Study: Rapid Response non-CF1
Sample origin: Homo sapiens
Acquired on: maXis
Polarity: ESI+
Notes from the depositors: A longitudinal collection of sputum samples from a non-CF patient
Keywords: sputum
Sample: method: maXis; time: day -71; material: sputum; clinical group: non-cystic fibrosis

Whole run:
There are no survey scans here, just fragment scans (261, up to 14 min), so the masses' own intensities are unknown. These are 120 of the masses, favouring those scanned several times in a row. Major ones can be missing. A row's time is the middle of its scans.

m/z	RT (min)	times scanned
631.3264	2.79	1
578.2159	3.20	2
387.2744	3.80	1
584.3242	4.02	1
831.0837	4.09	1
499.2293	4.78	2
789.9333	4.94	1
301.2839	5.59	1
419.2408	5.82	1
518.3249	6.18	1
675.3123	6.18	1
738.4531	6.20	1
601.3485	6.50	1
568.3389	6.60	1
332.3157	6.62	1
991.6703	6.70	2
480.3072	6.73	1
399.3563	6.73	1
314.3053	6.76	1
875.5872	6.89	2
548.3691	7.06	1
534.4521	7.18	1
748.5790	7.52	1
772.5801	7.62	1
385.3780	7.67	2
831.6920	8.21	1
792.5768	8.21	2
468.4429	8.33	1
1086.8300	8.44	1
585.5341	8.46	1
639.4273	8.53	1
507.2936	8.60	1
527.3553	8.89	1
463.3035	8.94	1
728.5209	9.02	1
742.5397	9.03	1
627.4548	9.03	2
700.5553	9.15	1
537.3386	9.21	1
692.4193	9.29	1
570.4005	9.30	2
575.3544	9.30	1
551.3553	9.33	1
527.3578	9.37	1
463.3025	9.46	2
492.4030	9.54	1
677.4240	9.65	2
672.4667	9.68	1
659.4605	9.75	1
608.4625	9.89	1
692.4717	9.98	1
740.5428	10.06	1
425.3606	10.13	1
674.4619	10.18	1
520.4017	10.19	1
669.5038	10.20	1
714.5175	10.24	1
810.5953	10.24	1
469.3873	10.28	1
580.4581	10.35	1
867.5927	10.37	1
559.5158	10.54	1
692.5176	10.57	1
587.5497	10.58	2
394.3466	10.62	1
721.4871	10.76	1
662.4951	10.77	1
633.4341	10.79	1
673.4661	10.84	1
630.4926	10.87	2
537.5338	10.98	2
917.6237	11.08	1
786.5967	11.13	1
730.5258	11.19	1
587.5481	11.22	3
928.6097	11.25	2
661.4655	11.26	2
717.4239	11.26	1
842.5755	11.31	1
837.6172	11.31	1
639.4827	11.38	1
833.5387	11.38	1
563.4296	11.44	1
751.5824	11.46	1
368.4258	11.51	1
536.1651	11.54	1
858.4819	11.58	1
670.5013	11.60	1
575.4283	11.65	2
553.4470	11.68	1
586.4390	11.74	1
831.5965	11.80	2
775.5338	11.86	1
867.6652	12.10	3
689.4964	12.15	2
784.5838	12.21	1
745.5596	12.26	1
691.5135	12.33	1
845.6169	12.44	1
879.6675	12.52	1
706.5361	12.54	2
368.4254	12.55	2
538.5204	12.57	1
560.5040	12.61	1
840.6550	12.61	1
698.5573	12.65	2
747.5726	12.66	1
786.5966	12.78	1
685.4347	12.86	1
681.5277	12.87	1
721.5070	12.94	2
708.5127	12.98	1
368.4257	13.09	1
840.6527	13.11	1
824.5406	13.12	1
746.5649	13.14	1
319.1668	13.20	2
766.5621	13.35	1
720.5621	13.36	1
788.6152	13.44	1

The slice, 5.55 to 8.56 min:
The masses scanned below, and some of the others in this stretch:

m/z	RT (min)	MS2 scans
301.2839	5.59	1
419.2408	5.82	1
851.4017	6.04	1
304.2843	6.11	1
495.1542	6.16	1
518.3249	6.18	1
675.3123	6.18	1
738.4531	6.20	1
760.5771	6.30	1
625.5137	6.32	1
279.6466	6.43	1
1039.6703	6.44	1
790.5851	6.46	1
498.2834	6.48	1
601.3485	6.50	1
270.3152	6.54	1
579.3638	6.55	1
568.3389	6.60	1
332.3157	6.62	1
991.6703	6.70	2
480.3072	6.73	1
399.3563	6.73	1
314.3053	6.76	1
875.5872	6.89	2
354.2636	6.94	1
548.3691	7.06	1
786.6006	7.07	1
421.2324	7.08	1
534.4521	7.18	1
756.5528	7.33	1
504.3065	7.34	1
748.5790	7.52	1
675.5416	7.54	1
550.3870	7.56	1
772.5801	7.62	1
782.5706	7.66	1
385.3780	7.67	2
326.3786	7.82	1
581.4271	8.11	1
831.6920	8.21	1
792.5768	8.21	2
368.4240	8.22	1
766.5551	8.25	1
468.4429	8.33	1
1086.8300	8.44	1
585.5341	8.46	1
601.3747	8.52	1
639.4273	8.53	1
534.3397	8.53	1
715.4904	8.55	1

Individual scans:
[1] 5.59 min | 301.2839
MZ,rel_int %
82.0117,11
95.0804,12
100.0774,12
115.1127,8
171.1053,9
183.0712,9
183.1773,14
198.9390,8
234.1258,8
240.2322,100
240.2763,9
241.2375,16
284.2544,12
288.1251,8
Ion formula probably C17H37N2O2+. This scan alone may not settle the call. Confidence 0.74.
Peak assignments: 240.2322 C15H30NO+ (loss of C2H7NO)
Chance of each structure: lauramidopropyl dimethylamine oxide, CCCCCCCCCCCC(=O)NCCC[N+](C)(C)[O-] as [M+H]+: 0.27; 3-(dodecanoylamino)propyl-hydroxy-dimethylazanium, CCCCCCCCCCCC(=O)NCCC[N+](C)(C)O as [M]+: 0.05; N-[3-(2-hydroxyethylamino)propyl]dodecanamide, CCCCCCCCCCCC(=O)NCCCNCCO as [M+H]+: 0.03; other: 0.65

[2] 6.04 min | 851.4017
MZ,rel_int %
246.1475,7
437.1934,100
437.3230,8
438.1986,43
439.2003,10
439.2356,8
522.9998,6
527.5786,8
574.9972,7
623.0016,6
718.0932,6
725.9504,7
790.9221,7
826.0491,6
Ion formula probably C48H60NaO12+. This scan alone may not settle the call. Confidence 0.77.

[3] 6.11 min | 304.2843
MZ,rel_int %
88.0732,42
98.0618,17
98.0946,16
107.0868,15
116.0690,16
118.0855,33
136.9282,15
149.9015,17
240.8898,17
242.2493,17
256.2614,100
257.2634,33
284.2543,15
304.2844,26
Ion formula probably C17H38NO3+. This ion alone may not settle the call. Some main peaks are unassigned, so the spectrum may be mixed.

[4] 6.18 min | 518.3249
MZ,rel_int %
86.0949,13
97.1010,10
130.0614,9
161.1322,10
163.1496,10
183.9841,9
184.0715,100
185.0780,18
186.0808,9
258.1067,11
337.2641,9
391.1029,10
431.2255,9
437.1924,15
Ion formula probably C26H49NO7P+. This scan alone may not settle the call.

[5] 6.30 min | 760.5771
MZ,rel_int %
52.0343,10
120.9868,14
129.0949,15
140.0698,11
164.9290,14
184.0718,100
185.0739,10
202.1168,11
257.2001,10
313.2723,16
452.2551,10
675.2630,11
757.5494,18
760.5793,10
Ion formula probably C42H81NO8P+. What was isolated is the M+2 isotope of that ion. Confidence 0.53.

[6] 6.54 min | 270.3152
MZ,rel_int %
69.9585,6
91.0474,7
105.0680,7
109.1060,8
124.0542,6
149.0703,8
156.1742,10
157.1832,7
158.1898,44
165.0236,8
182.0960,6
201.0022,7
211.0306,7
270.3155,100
Ion formula probably C18H40N+.

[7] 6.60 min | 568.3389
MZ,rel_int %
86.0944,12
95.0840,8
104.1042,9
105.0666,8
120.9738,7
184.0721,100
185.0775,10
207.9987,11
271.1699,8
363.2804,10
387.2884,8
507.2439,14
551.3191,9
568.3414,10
A weak lead: LPC 22:6, C30H50NO7P, [M+H]+. Confidence 0.57.
Peak assignments: 568.3414 C30H51NO7P+ (precursor); 387.2884 C25H39O3+ (loss of C5H12NO4P); 271.1699 C18H23O2+

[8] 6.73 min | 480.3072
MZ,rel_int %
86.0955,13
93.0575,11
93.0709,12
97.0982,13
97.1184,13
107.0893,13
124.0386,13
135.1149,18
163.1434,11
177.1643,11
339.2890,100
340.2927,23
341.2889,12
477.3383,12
Composition C23H47NO7P+; not identified further.

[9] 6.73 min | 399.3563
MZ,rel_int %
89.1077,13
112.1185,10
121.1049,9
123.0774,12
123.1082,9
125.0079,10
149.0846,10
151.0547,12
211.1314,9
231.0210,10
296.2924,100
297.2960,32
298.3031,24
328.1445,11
Ion formula probably C23H47N2O3+.

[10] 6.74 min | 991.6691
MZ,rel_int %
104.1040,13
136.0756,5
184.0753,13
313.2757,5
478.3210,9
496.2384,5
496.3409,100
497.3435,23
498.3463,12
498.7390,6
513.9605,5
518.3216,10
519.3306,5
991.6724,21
Composition C48H101N2O14P2+; not identified further. Confidence 0.97. Likely class: Glycerophospholipids.
Peak assignments: 991.6724 C48H101N2O14P2+ (precursor); 518.3216 C26H49NO7P+; 136.0756 C8H10NO+

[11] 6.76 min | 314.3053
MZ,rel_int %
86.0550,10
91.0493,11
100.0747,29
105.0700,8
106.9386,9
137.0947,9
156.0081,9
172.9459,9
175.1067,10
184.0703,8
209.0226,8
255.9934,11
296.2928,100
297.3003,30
Ion formula probably C19H40NO2+. Confidence 0.59.
Peak assignments: 296.2928 C19H38NO+ (loss of H2O); 105.0700 C8H9+; 100.0747 C5H10NO+

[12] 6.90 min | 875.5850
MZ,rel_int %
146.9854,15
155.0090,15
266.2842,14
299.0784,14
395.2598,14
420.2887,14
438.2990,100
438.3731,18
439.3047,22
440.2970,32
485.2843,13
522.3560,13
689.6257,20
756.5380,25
Ion formula probably C42H89N2O12P2+. This ion alone may not settle the call. Confidence 0.56.
Peak assignments: 522.3560 C26H53NO7P+; 485.2843 C22H46O9P+; 438.3731 C30H48NO+; 299.0784 C12H16N2O5P+; 266.2842 C18H36N+; 155.0090 C5H3N2O4+

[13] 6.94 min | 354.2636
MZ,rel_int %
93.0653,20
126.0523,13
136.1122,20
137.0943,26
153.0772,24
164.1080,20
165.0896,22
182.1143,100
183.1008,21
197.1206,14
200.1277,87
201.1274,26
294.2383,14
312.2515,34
Ion formula probably C20H36NO4+. Some main peaks are unassigned, so the spectrum may be mixed.

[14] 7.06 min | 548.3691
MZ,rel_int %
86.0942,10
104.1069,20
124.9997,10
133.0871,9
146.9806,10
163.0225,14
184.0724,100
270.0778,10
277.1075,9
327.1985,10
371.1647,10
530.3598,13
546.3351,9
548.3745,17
A weak lead: LPC 20:2, C28H54NO7P, [M+H]+. Confidence 0.57.
Peak assignments: 548.3745 C28H55NO7P+ (precursor); 530.3598 C28H53NO6P+ (loss of H2O); 124.9997 C2H6O4P+; 104.1069 C5H14NO+

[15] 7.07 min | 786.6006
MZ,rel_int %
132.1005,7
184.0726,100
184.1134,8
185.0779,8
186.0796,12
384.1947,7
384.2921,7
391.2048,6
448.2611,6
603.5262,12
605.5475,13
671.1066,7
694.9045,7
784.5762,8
Composition C44H85NO8P+; not identified further. Confidence 0.91.
Peak assignments: 605.5475 C39H73O4+ (loss of C5H12NO4P)

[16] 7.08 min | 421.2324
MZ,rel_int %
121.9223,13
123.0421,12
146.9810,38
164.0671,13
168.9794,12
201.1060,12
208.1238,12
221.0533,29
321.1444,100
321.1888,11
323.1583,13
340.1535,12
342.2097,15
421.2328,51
Tentatively Tri(butoxyethyl)phosphate, CCCCOCCOP(=O)(OCCOCCCC)OCCOCCCC (C18H39O7P, [M+Na]+). Confidence 0.62. Likely class: Organic phosphoric acids and derivatives.
Peak assignments: 421.2328 C18H39NaO7P+ (precursor); 323.1583 C12H29NaO6P+ (loss of C6H10O); 321.1444 C12H27NaO6P+ (loss of C6H12O); 221.0533 C6H15NaO5P+; 146.9810 C2H5NaO4P+
Chance of each structure for C18H39O7P [M+Na]+: Tri(butoxyethyl)phosphate, CCCCOCCOP(=O)(OCCOCCCC)OCCOCCCC: 0.66; other: 0.34

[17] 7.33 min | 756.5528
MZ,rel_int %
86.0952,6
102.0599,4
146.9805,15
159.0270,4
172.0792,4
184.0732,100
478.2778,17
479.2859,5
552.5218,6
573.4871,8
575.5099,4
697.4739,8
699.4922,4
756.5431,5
C42H79NO8P+; most likely C42H78NO8P as [M+H]+. No structure assigned. Confidence 0.77. Likely class: Glycerophospholipids.
Peak assignments: 573.4871 C37H65O4+ (loss of C5H14NO4P)

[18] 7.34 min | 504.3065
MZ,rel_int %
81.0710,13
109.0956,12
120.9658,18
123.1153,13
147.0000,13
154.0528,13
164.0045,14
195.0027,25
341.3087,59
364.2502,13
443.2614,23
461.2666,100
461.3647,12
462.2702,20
Composition C23H48NNaO7P+; not identified further.

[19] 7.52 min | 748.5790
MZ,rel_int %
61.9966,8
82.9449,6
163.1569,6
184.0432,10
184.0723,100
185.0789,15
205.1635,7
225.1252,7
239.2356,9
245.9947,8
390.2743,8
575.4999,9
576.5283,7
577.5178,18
A weak lead: PC 33:0, C41H82NO8P, [M+H]+. Confidence 0.57.
Peak assignments: 577.5178 C37H69O4+; 390.2743 C20H41NO4P+; 239.2356 C16H31O+; 225.1252 C9H22O4P+

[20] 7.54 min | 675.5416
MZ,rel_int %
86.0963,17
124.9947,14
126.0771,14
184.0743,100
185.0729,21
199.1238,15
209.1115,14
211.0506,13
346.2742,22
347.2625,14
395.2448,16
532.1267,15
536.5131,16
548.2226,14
Ion formula probably C37H76N2O6P+.

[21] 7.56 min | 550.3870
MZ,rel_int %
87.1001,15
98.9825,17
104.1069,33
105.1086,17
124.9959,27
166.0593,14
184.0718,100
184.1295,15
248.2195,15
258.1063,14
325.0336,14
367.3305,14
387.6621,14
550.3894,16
Composition C28H57NO7P+; not identified further.

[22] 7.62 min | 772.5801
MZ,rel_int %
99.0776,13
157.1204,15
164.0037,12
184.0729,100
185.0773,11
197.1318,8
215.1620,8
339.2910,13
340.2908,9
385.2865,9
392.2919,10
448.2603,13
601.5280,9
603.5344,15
Ion formula probably C43H83NO8P+.
Peak assignments: 603.5344 C39H71O4+ (loss of C4H12NO4P); 197.1318 C15H17+

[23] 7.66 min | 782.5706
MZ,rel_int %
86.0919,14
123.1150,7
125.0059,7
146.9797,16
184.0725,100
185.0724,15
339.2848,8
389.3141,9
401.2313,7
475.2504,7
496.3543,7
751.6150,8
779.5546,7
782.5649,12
Probably PC 36:4, C44H80NO8P, as [M+H]+. Confidence 0.88.
Peak assignments: 782.5649 C44H81NO8P+ (precursor); 496.3543 C28H51NO4P+

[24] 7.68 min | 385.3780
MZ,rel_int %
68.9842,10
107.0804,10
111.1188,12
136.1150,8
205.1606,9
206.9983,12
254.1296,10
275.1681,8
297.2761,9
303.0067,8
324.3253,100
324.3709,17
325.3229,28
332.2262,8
Ion formula probably C23H49N2O2+. This scan alone may not settle the call. Confidence 0.85.
Peak assignments: 324.3253 C21H42NO+ (loss of C2H7NO); 107.0804 C3H11N2O2+

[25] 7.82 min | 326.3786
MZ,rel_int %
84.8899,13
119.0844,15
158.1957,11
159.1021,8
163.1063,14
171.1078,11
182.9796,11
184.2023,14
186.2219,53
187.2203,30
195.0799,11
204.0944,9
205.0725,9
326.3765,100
[M]+ of C22H48N: Didecyl-dimethylammonium, CCCCCCCCCC[N+](C)(C)CCCCCCCCCC, or an isomer much like it.

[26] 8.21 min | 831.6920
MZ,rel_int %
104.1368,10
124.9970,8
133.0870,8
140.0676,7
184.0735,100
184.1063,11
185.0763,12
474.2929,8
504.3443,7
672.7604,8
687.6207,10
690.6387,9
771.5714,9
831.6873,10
C47H96N2O7P+; most likely C47H92NO7P as [M+NH4]+. No structure assigned. Confidence 0.72.
Peak assignments: 831.6873 C47H96N2O7P+ (precursor); 690.6387 C44H84NO4+; 504.3443 C26H51NO6P+

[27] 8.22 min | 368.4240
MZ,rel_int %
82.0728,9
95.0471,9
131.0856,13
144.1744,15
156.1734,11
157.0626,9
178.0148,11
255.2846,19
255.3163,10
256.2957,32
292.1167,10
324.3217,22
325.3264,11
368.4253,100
Ion formula probably C25H54N+. This scan alone may not settle the call.

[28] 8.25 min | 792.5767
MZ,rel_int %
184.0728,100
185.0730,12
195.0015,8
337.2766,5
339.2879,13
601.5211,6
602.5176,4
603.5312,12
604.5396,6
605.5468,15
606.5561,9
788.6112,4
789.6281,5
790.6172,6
Ion formula probably C42H83NO10P+. Confidence 0.67. Likely class: Glycerophospholipids.
Peak assignments: 606.5561 C35H77NO4P+ (loss of C7H6O6); 605.5468 C39H73O4+ (loss of C3H10NO6P); 604.5396 C35H75NO4P+ (loss of C7H8O6); 603.5312 C39H71O4+; 601.5211 C39H69O4+; 339.2879 C21H39O3+

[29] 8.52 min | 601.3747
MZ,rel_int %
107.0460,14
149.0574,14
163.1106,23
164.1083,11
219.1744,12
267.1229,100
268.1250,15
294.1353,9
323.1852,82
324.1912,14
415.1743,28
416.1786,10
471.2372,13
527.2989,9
C35H53O8+; most likely C35H52O8 as [M+H]+. No structure assigned. Confidence 0.76. Likely class: Benzene and substituted derivatives.
Peak assignments: 527.2989 C31H43O7+ (loss of C4H10O); 471.2372 C27H35O7+ (loss of C8H18O); 415.1743 C23H27O7+ (loss of C12H26O); 323.1852 C18H27O5+; 267.1229 C14H19O5+; 219.1744 C15H23O+; 163.1106 C11H15O+
Chance of each structure for C35H52O8 [M+H]+: CC(C)(C)c1cc(CCC(=O)OCC(CO)(CO)COC(=O)CCc2cc(C(C)(C)C)c(O)c(C(C)(C)C)c2)ccc1O (in silico): 0.12; other: 0.88

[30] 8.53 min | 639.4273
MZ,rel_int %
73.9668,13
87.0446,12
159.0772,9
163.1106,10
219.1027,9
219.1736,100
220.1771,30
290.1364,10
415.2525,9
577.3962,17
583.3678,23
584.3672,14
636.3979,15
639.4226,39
Ion formula probably C39H59O7+. This ion alone may not settle the call. Confidence 0.51.
Peak assignments: 639.4226 C39H59O7+ (precursor); 584.3672 C35H52O7+•; 219.1736 C15H23O+; 163.1106 C11H15O+; 87.0446 C4H7O2+

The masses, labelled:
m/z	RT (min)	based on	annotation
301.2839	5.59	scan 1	tentatively C17H37N2O2+
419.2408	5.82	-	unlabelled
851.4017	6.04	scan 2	tentatively C48H60NaO12+
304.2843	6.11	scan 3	tentatively C17H38NO3+ (the spectrum may be mixed)
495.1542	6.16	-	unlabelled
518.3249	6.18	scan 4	tentatively C26H49NO7P+
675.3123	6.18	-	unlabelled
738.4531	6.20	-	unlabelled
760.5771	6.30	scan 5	perhaps an isotope peak of C42H81NO8P+
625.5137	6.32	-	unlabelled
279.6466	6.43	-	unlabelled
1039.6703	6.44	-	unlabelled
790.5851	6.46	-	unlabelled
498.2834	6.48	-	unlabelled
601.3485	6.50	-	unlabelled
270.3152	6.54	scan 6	tentatively C18H40N+
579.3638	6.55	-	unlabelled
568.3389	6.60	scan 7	tentatively LPC 22:6, C30H50NO7P [M+H]+
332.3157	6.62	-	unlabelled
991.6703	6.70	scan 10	C48H101N2O14P2+
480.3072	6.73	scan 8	probably C23H47NO7P+
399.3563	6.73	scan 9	tentatively C23H47N2O3+
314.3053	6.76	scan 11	tentatively C19H40NO2+
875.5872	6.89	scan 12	tentatively C42H89N2O12P2+
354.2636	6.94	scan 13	tentatively C20H36NO4+ (the spectrum may be mixed)
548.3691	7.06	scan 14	tentatively LPC 20:2, C28H54NO7P [M+H]+
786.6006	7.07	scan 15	C44H85NO8P+
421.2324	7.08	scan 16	tentatively Tri(butoxyethyl)phosphate, C18H39O7P [M+Na]+, usually a lab contaminant
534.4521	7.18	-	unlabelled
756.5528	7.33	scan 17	probably C42H78NO8P [M+H]+
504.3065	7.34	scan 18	probably C23H48NNaO7P+
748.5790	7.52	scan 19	tentatively PC 33:0, C41H82NO8P [M+H]+
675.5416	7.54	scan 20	tentatively C37H76N2O6P+
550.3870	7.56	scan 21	probably C28H57NO7P+
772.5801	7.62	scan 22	tentatively C43H83NO8P+
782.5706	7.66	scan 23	likely PC 36:4, C44H80NO8P [M+H]+
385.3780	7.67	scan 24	tentatively C23H49N2O2+
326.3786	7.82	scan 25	likely Didecyl-dimethylammonium or an isomer, C22H48N [M]+, usually a lab contaminant
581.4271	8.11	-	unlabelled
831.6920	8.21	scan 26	probably C47H92NO7P [M+NH4]+
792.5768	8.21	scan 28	tentatively C42H83NO10P+
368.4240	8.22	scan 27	tentatively C25H54N+
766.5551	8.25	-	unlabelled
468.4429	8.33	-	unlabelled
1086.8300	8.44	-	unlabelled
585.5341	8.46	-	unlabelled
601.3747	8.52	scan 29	probably C35H52O8 [M+H]+
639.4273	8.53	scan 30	tentatively C39H59O7+
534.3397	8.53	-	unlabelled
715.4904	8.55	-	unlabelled